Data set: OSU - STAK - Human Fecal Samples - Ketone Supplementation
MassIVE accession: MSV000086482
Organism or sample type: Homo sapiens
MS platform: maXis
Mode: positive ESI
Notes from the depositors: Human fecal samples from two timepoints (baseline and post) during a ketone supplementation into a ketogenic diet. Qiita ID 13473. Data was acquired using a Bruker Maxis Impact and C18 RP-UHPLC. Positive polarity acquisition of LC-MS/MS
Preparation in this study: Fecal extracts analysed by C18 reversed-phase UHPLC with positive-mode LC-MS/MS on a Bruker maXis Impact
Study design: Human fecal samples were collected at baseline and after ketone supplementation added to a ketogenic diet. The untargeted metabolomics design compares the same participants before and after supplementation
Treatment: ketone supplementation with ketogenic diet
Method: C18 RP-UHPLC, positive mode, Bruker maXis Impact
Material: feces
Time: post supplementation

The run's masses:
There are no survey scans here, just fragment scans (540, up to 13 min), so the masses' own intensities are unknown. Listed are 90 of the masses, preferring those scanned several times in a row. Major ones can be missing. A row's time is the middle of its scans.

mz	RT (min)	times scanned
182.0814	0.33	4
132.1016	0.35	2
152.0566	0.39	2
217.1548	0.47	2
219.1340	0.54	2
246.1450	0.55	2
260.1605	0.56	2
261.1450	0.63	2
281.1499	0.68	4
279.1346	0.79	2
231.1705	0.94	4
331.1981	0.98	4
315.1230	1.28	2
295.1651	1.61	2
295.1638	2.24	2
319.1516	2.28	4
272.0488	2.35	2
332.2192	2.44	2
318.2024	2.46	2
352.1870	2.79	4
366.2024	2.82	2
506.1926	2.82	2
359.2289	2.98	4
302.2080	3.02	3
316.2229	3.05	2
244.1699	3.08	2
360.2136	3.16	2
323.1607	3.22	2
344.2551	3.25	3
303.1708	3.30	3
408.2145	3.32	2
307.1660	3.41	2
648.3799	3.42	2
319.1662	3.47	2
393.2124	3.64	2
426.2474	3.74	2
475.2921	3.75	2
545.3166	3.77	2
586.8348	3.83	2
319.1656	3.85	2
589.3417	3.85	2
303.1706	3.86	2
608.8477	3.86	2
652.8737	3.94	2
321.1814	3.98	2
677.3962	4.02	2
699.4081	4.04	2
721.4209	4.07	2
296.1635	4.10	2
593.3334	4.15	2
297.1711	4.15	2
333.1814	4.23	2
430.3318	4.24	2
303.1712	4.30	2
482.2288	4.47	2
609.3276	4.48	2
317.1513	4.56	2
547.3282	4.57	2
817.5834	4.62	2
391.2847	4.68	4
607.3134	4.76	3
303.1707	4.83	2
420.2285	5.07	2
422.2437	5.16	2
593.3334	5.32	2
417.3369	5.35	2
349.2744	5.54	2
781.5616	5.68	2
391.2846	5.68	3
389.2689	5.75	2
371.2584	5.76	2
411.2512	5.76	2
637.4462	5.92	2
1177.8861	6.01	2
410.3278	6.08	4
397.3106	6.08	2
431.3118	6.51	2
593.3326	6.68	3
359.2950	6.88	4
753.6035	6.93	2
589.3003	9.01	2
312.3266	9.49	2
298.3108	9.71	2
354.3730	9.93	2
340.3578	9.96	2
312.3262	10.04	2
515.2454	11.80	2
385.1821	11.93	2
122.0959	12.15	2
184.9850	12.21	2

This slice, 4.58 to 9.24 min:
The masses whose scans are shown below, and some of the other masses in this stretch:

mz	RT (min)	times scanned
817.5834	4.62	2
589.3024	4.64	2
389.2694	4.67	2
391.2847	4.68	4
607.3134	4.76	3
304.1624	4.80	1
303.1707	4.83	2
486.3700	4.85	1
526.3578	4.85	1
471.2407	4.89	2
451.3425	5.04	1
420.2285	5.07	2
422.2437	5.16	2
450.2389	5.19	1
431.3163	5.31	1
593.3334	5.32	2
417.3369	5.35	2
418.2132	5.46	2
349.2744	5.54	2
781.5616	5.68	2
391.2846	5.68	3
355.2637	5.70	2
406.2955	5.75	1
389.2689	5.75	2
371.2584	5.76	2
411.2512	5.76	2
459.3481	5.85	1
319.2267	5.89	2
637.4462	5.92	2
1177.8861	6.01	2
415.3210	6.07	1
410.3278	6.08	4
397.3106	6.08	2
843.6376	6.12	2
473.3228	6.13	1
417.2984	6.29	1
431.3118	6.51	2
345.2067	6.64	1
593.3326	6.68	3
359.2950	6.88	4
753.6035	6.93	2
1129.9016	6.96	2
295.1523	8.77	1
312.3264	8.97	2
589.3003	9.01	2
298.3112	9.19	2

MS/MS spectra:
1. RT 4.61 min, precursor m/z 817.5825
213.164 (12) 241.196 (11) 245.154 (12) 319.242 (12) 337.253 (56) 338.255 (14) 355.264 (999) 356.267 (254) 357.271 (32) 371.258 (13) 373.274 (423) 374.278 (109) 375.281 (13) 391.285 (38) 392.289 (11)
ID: Ion formula C48H81O10+; adduct and structure open.
Peaks:
  337.253 = C24H33O+
  355.264 = C24H35O2+
  373.274 = C24H37O3+

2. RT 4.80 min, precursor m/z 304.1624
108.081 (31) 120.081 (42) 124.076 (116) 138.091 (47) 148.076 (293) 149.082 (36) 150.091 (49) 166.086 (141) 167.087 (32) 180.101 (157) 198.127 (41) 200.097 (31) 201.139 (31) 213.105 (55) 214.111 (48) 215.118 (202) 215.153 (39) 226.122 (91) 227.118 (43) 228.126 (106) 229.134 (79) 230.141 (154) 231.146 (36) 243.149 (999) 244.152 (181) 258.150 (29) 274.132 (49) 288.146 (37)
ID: By mass alone: 166.086 C9H12NO2+, 124.076 C7H10NO+.

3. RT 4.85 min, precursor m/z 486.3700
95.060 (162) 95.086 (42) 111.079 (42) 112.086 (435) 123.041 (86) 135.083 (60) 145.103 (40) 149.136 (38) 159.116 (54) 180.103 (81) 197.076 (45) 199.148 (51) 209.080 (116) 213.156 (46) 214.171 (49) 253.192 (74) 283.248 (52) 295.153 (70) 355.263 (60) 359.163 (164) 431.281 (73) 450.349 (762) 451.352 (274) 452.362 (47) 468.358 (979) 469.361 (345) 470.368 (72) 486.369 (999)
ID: Likely formula C29H47N3O3 ([M+H]+, ion C29H48N3O3+). Class: Steroids and steroid derivatives.
Peaks:
  95.060 = C5H7N2+
  95.086 = C7H11+
  112.086 = C5H10N3+
  159.116 = C12H15+
  199.148 = C15H19+
  209.080 = C9H11N3O3+•
  355.263 = C24H35O2+ loss of C5H13N3O
  450.349 = C29H44N3O+ loss of 2 H2O
  468.358 = C29H46N3O2+ loss of H2O
  486.369 = C29H48N3O3+ precursor
Ranked candidates for C29H47N3O3 [M+H]+:
  CC(CCC(=O)NCCc1cnc[nH]1)C1CCC2C3CC(O)C4CC(O)CCC4(C)C3CCC12C (in silico) 0.10
  none of these 0.90

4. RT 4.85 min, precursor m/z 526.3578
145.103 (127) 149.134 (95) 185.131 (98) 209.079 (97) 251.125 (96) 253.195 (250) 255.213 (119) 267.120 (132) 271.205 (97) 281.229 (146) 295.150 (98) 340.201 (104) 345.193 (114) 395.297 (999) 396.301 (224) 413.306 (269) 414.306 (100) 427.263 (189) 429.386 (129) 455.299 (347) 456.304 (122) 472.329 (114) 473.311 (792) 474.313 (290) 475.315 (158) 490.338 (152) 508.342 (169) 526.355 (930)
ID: Not annotated.

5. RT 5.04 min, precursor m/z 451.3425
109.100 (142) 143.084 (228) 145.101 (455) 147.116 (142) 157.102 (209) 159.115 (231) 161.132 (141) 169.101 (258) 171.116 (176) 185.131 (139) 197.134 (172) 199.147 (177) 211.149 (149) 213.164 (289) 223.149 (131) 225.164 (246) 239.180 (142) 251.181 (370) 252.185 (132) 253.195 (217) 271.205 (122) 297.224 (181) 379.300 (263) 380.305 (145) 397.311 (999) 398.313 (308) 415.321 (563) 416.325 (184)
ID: Ion formula C27H47O5+; adduct and structure open.
Peaks:
  109.100 = C8H13+
  145.101 = C11H13+
  147.116 = C11H15+
  157.102 = C12H13+
  161.132 = C12H17+
  169.101 = C13H13+
  171.116 = C13H15+
  185.131 = C14H17+
  199.147 = C15H19+
  213.164 = C16H21+
  225.164 = C17H21+
  239.180 = C18H23+
  379.300 = C27H39O+
  380.305 = C27H40O+•
  397.311 = C27H41O2+ loss of 3 H2O
  415.321 = C27H43O3+ loss of 2 H2O

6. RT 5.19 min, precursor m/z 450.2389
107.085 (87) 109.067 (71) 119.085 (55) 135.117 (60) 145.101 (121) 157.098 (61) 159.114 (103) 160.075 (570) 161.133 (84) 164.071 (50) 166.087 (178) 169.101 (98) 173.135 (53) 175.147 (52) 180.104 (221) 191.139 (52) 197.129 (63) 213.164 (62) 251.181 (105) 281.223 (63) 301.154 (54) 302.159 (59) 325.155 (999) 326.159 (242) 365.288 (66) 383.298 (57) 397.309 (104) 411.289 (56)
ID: Tentative composition C26H32N3O4+.
Peaks:
  107.085 = C8H11+
  119.085 = C9H11+
  135.117 = C10H15+
  145.101 = C11H13+
  160.075 = C10H10NO+
  161.133 = C12H17+
  164.071 = C9H10NO2+
  166.087 = C9H12NO2+
  169.101 = C13H13+
  175.147 = C13H19+
  191.139 = C8H19N2O3+
  213.164 = C16H21+
  301.154 = C17H21N2O3+ loss of C9H11NO
  325.155 = C19H21N2O3+ loss of C7H11NO

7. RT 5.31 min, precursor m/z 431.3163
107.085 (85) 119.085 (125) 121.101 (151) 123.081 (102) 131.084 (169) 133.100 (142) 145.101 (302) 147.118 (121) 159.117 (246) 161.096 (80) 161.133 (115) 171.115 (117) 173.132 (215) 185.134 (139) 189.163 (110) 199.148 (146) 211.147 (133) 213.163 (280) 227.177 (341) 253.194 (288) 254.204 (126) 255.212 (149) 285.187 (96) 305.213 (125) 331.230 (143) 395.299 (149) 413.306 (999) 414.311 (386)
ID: C27H46O6, [M+H-2H2O]+, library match (level 2). SMILES CC(CCCC(CO)C(=O)O)C1CCC2C3C(O)CC4CC(O)CCC4(C)C3CC(O)C12C Ambiguous: Varanic acid (CC(CCC(O)C(C)C(=O)O)C1CCC2C3C(O)CC4CC(O)CCC4(C)C3CC(O)C12C) fits too.
Peaks:
  107.085 = C8H11+
  119.085 = C9H11+
  121.101 = C9H13+
  145.101 = C11H13+
  159.117 = C12H15+
  161.133 = C12H17+
  173.132 = C13H17+
  199.148 = C15H19+
  213.163 = C16H21+
  253.194 = C19H25+ loss of C8H18O4
  413.306 = C27H41O3+ loss of H2O

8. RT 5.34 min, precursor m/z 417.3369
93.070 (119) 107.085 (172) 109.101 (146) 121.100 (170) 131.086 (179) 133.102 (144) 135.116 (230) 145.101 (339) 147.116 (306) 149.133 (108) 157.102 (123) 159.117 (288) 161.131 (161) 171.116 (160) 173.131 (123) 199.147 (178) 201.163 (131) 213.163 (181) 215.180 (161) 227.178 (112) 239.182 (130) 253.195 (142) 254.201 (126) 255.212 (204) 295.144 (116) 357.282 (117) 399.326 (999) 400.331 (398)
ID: Ion formula C27H45O3+; adduct and structure open.
Peaks:
  93.070 = C7H9+
  107.085 = C8H11+
  109.101 = C8H13+
  121.100 = C9H13+
  131.086 = C10H11+
  133.102 = C10H13+
  135.116 = C10H15+
  145.101 = C11H13+
  147.116 = C11H15+
  149.133 = C11H17+
  157.102 = C12H13+
  159.117 = C12H15+
  161.131 = C12H17+
  171.116 = C13H15+
  199.147 = C15H19+
  201.163 = C15H21+
  213.163 = C16H21+
  215.180 = C16H23+
  227.178 = C17H23+ loss of C10H22O3
  254.201 = C19H26+•
  399.326 = C27H43O2+ loss of H2O

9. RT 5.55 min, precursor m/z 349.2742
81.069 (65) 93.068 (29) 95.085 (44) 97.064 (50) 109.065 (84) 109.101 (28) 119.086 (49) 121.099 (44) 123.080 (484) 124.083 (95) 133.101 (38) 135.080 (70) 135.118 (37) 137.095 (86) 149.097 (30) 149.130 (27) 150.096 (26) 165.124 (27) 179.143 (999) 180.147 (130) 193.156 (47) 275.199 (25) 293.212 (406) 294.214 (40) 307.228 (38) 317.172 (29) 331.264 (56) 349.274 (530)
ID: Likely formula C22H36O3 ([M+H]+, ion C22H37O3+).
Peaks:
  81.069 = C6H9+
  95.085 = C7H11+
  97.064 = C6H9O+
  109.065 = C7H9O+
  123.080 = C8H11O+
  135.080 = C9H11O+
  137.095 = C9H13O+
  179.143 = C12H19O+ loss of C10H18O2
  349.274 = C22H37O3+ precursor
Ranked candidates for C22H36O3 [M+H]+:
  CCCC=Cc1oc(CCCCCCCCCCC(=O)O)c(C)c1C 0.41
  none of these 0.59

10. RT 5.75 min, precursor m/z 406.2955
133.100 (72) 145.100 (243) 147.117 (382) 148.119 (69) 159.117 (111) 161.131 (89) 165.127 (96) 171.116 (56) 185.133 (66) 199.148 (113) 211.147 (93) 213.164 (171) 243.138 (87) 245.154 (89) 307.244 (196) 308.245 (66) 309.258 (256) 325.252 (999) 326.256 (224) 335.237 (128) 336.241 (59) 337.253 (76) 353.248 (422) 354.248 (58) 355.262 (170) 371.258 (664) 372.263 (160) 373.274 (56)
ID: Likely formula C24H36O4 ([M+NH4]+, ion C24H40NO4+). Class: Steroids and steroid derivatives.
Peaks:
  133.100 = C10H13+
  145.100 = C11H13+
  147.117 = C11H15+
  159.117 = C12H15+
  165.127 = C11H17O+
  171.116 = C13H15+
  185.133 = C14H17+
  199.148 = C15H19+
  211.147 = C16H19+
  213.164 = C16H21+ loss of C8H19NO4
  245.154 = C16H21O2+ loss of C8H19NO2
  309.258 = C23H33+
  325.252 = C23H33O+
  335.237 = C24H31O+
  353.248 = C24H33O2+ loss of 2 H2O + NH3
  371.258 = C24H35O3+ loss of H2O + NH3
Ranked candidates for C24H36O4 [M+NH4]+:
  3,12-Diketocholanic acid, CC(CCC(=O)O)C1CCC2C3CCC4CC(=O)CCC4(C)C3CC(=O)C12C 0.45
  3,7-Diketocholanic acid, CC(CCC(=O)O)C1CCC2C3C(=O)CC4CC(=O)CCC4(C)C3CCC12C 0.07
  none of these 0.48

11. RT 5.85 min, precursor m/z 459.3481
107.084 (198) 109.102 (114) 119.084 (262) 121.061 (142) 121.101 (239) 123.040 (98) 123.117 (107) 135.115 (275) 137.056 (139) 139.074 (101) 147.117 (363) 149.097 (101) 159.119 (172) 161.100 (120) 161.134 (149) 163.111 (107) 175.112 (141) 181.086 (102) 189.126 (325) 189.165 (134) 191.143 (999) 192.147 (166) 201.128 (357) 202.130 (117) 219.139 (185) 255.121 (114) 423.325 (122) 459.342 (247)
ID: Mass differences fit 2 H2O to 423.325. By mass alone: 147.117 C11H15+, 121.101 C9H13+.

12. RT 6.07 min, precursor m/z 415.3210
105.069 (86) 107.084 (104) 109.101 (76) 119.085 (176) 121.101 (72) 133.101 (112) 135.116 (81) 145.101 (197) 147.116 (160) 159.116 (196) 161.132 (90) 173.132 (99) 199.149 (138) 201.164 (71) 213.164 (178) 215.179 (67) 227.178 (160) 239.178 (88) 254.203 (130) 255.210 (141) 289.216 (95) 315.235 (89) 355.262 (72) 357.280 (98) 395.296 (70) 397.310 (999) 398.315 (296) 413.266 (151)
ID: Ion formula C27H43O3+; adduct and structure open. Class: Steroids and steroid derivatives.
Peaks:
  107.084 = C8H11+
  109.101 = C8H13+
  119.085 = C9H11+
  121.101 = C9H13+
  133.101 = C10H13+
  135.116 = C10H15+
  145.101 = C11H13+
  147.116 = C11H15+
  159.116 = C12H15+
  161.132 = C12H17+
  173.132 = C13H17+
  201.164 = C15H21+
  213.164 = C16H21+
  215.179 = C16H23+
  227.178 = C17H23+ loss of C10H20O3
  239.178 = C18H23+ loss of C9H20O3
  254.203 = C19H26+•
  255.210 = C19H27+ loss of C8H16O3
  289.216 = C19H29O2+ loss of C8H14O
  355.262 = C24H35O2+ loss of C3H8O
  397.310 = C27H41O2+ loss of H2O

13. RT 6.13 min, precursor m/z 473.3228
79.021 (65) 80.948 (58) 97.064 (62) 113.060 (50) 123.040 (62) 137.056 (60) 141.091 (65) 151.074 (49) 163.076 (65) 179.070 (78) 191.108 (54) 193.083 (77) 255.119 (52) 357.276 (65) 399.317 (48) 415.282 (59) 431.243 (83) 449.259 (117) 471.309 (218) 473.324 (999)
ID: By mass alone: 141.091 C8H13O2+, 113.060 C6H9O2+.

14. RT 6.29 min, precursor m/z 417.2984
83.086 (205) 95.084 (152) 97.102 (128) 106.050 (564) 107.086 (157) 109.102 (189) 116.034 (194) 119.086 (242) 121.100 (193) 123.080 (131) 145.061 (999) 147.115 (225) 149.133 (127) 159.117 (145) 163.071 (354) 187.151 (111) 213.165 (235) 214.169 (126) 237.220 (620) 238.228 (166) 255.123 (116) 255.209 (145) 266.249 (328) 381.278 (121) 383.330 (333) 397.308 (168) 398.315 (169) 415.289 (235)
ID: Likely formula C21H40N2O6 ([M+H]+, ion C21H41N2O6+). Class: Carboxylic acids and derivatives.
Peaks:
  83.086 = C6H11+
  106.050 = C3H8NO3+
  107.086 = C8H11+
  109.102 = C8H13+
  116.034 = C4H6NO3+
  119.086 = C9H11+
  123.080 = C8H11O+
  145.061 = C5H9N2O3+
  149.133 = C11H17+
  159.117 = C12H15+
  163.071 = C5H11N2O4+
  237.220 = C16H29O+ loss of C5H12N2O5
  255.209 = C19H27+
Ranked candidates for C21H40N2O6 [M+H]+:
  CCCCCCCCCCCCCC(O)CC(=O)NCC(=O)NC(CO)C(=O)O (in silico) 0.13
  CC(C)CCCCCCCCCCC(O)CC(=O)NCC(=O)NC(CO)C(=O)O (in silico) 0.07
  none of these 0.80

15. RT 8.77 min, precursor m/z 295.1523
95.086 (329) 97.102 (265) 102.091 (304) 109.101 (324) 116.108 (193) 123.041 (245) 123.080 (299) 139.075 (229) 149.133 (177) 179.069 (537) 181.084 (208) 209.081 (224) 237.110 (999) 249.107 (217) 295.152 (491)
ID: By mass alone: 123.080 C8H11O+, 109.101 C8H13+, 97.102 C7H13+.

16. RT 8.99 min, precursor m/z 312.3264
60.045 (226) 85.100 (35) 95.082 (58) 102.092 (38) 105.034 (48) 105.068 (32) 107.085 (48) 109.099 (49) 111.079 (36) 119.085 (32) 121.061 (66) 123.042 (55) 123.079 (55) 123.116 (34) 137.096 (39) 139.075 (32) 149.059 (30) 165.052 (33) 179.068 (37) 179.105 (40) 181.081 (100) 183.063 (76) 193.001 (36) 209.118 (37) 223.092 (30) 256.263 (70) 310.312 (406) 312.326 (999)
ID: Likely formula C20H41NO ([M+H]+, ion C20H42NO+).

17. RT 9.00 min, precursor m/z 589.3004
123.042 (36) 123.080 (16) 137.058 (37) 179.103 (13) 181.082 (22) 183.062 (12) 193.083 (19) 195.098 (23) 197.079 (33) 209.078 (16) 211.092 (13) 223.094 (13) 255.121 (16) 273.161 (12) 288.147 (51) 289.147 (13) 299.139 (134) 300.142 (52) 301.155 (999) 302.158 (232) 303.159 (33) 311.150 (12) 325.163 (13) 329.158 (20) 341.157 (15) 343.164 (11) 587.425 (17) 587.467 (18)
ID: Tentative composition C33H41N4O6+. A better scan would help confirm this.
Peaks:
  299.139 = C17H19N2O3+
  301.155 = C17H21N2O3+

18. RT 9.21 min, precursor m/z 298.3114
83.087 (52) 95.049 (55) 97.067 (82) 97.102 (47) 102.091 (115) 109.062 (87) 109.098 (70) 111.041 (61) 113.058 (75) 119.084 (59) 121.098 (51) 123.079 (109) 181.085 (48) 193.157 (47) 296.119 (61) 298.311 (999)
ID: Tentative composition C19H40NO+.

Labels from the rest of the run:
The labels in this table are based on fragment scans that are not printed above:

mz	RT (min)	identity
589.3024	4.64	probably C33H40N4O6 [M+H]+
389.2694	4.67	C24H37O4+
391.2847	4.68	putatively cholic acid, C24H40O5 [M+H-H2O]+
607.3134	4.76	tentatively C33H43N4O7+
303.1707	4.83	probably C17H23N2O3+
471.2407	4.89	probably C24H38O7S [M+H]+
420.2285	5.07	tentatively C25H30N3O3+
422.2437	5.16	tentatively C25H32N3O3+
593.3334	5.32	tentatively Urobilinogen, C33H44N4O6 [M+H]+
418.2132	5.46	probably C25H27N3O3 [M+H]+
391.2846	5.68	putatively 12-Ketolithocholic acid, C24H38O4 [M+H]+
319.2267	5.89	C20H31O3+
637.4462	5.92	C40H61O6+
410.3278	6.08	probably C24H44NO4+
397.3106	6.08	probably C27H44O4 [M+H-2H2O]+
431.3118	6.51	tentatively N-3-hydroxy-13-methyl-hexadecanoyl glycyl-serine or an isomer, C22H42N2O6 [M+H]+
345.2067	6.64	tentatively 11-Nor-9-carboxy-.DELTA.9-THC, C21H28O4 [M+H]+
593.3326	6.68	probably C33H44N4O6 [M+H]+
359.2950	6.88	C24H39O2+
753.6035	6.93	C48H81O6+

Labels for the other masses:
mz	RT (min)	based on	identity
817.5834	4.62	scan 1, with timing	probably [2M+H]+ of the molecule that gives 391.2847 (putatively cholic acid)
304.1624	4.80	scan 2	unknown
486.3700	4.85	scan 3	probably C29H47N3O3 [M+H]+
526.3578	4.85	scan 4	unknown
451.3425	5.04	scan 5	C27H47O5+
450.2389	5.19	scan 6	tentatively C26H32N3O4+
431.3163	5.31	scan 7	putatively CC(CCCC(CO)C(=O)O)C1CCC2C3C(O)CC4CC(O)CCC4(C)C3CC(O)C12C or an isomer, C27H46O6 [M+H-2H2O]+
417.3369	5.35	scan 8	C27H45O3+
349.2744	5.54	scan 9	probably C22H36O3 [M+H]+
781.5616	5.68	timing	probably [2M+H]+ of the molecule that gives 391.2846 (putatively 12-Ketolithocholic acid)
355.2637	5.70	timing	probably [M+H-2H2O]+ of the molecule that gives 391.2846 (putatively 12-Ketolithocholic acid)
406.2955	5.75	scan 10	probably C24H36O4 [M+NH4]+
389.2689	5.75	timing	probably [M+H]+ of the molecule that gives 406.2955 (C24H36O4)
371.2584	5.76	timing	probably [M+H-H2O]+ of the molecule that gives 406.2955 (C24H36O4)
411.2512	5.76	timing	probably [M+Na]+ of the molecule that gives 406.2955 (C24H36O4)
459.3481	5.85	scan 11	unknown
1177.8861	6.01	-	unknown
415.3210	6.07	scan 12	C27H43O3+
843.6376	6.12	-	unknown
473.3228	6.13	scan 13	unknown
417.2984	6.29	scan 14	probably C21H40N2O6 [M+H]+
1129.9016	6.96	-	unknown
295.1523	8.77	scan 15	unknown
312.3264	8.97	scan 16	probably C20H41NO [M+H]+
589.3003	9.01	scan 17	tentatively C33H41N4O6+
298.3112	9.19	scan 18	tentatively C19H40NO+

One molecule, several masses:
- At 4.68 min, 2 masses probably come from one molecule, putatively cholic acid (C24H40O5): 391.2847 [M+H-H2O]+ and 817.5834 [2M+H]+.
- At 5.68 min, 3 masses probably come from one molecule, putatively 12-Ketolithocholic acid (C24H38O4): 391.2846 [M+H]+, 355.2637 [M+H-2H2O]+ and 781.5616 [2M+H]+.
- At 5.75 min, 4 masses probably come from one molecule, C24H36O4: 406.2955 [M+NH4]+, 389.2689 [M+H]+, 411.2512 [M+Na]+ and 371.2584 [M+H-H2O]+.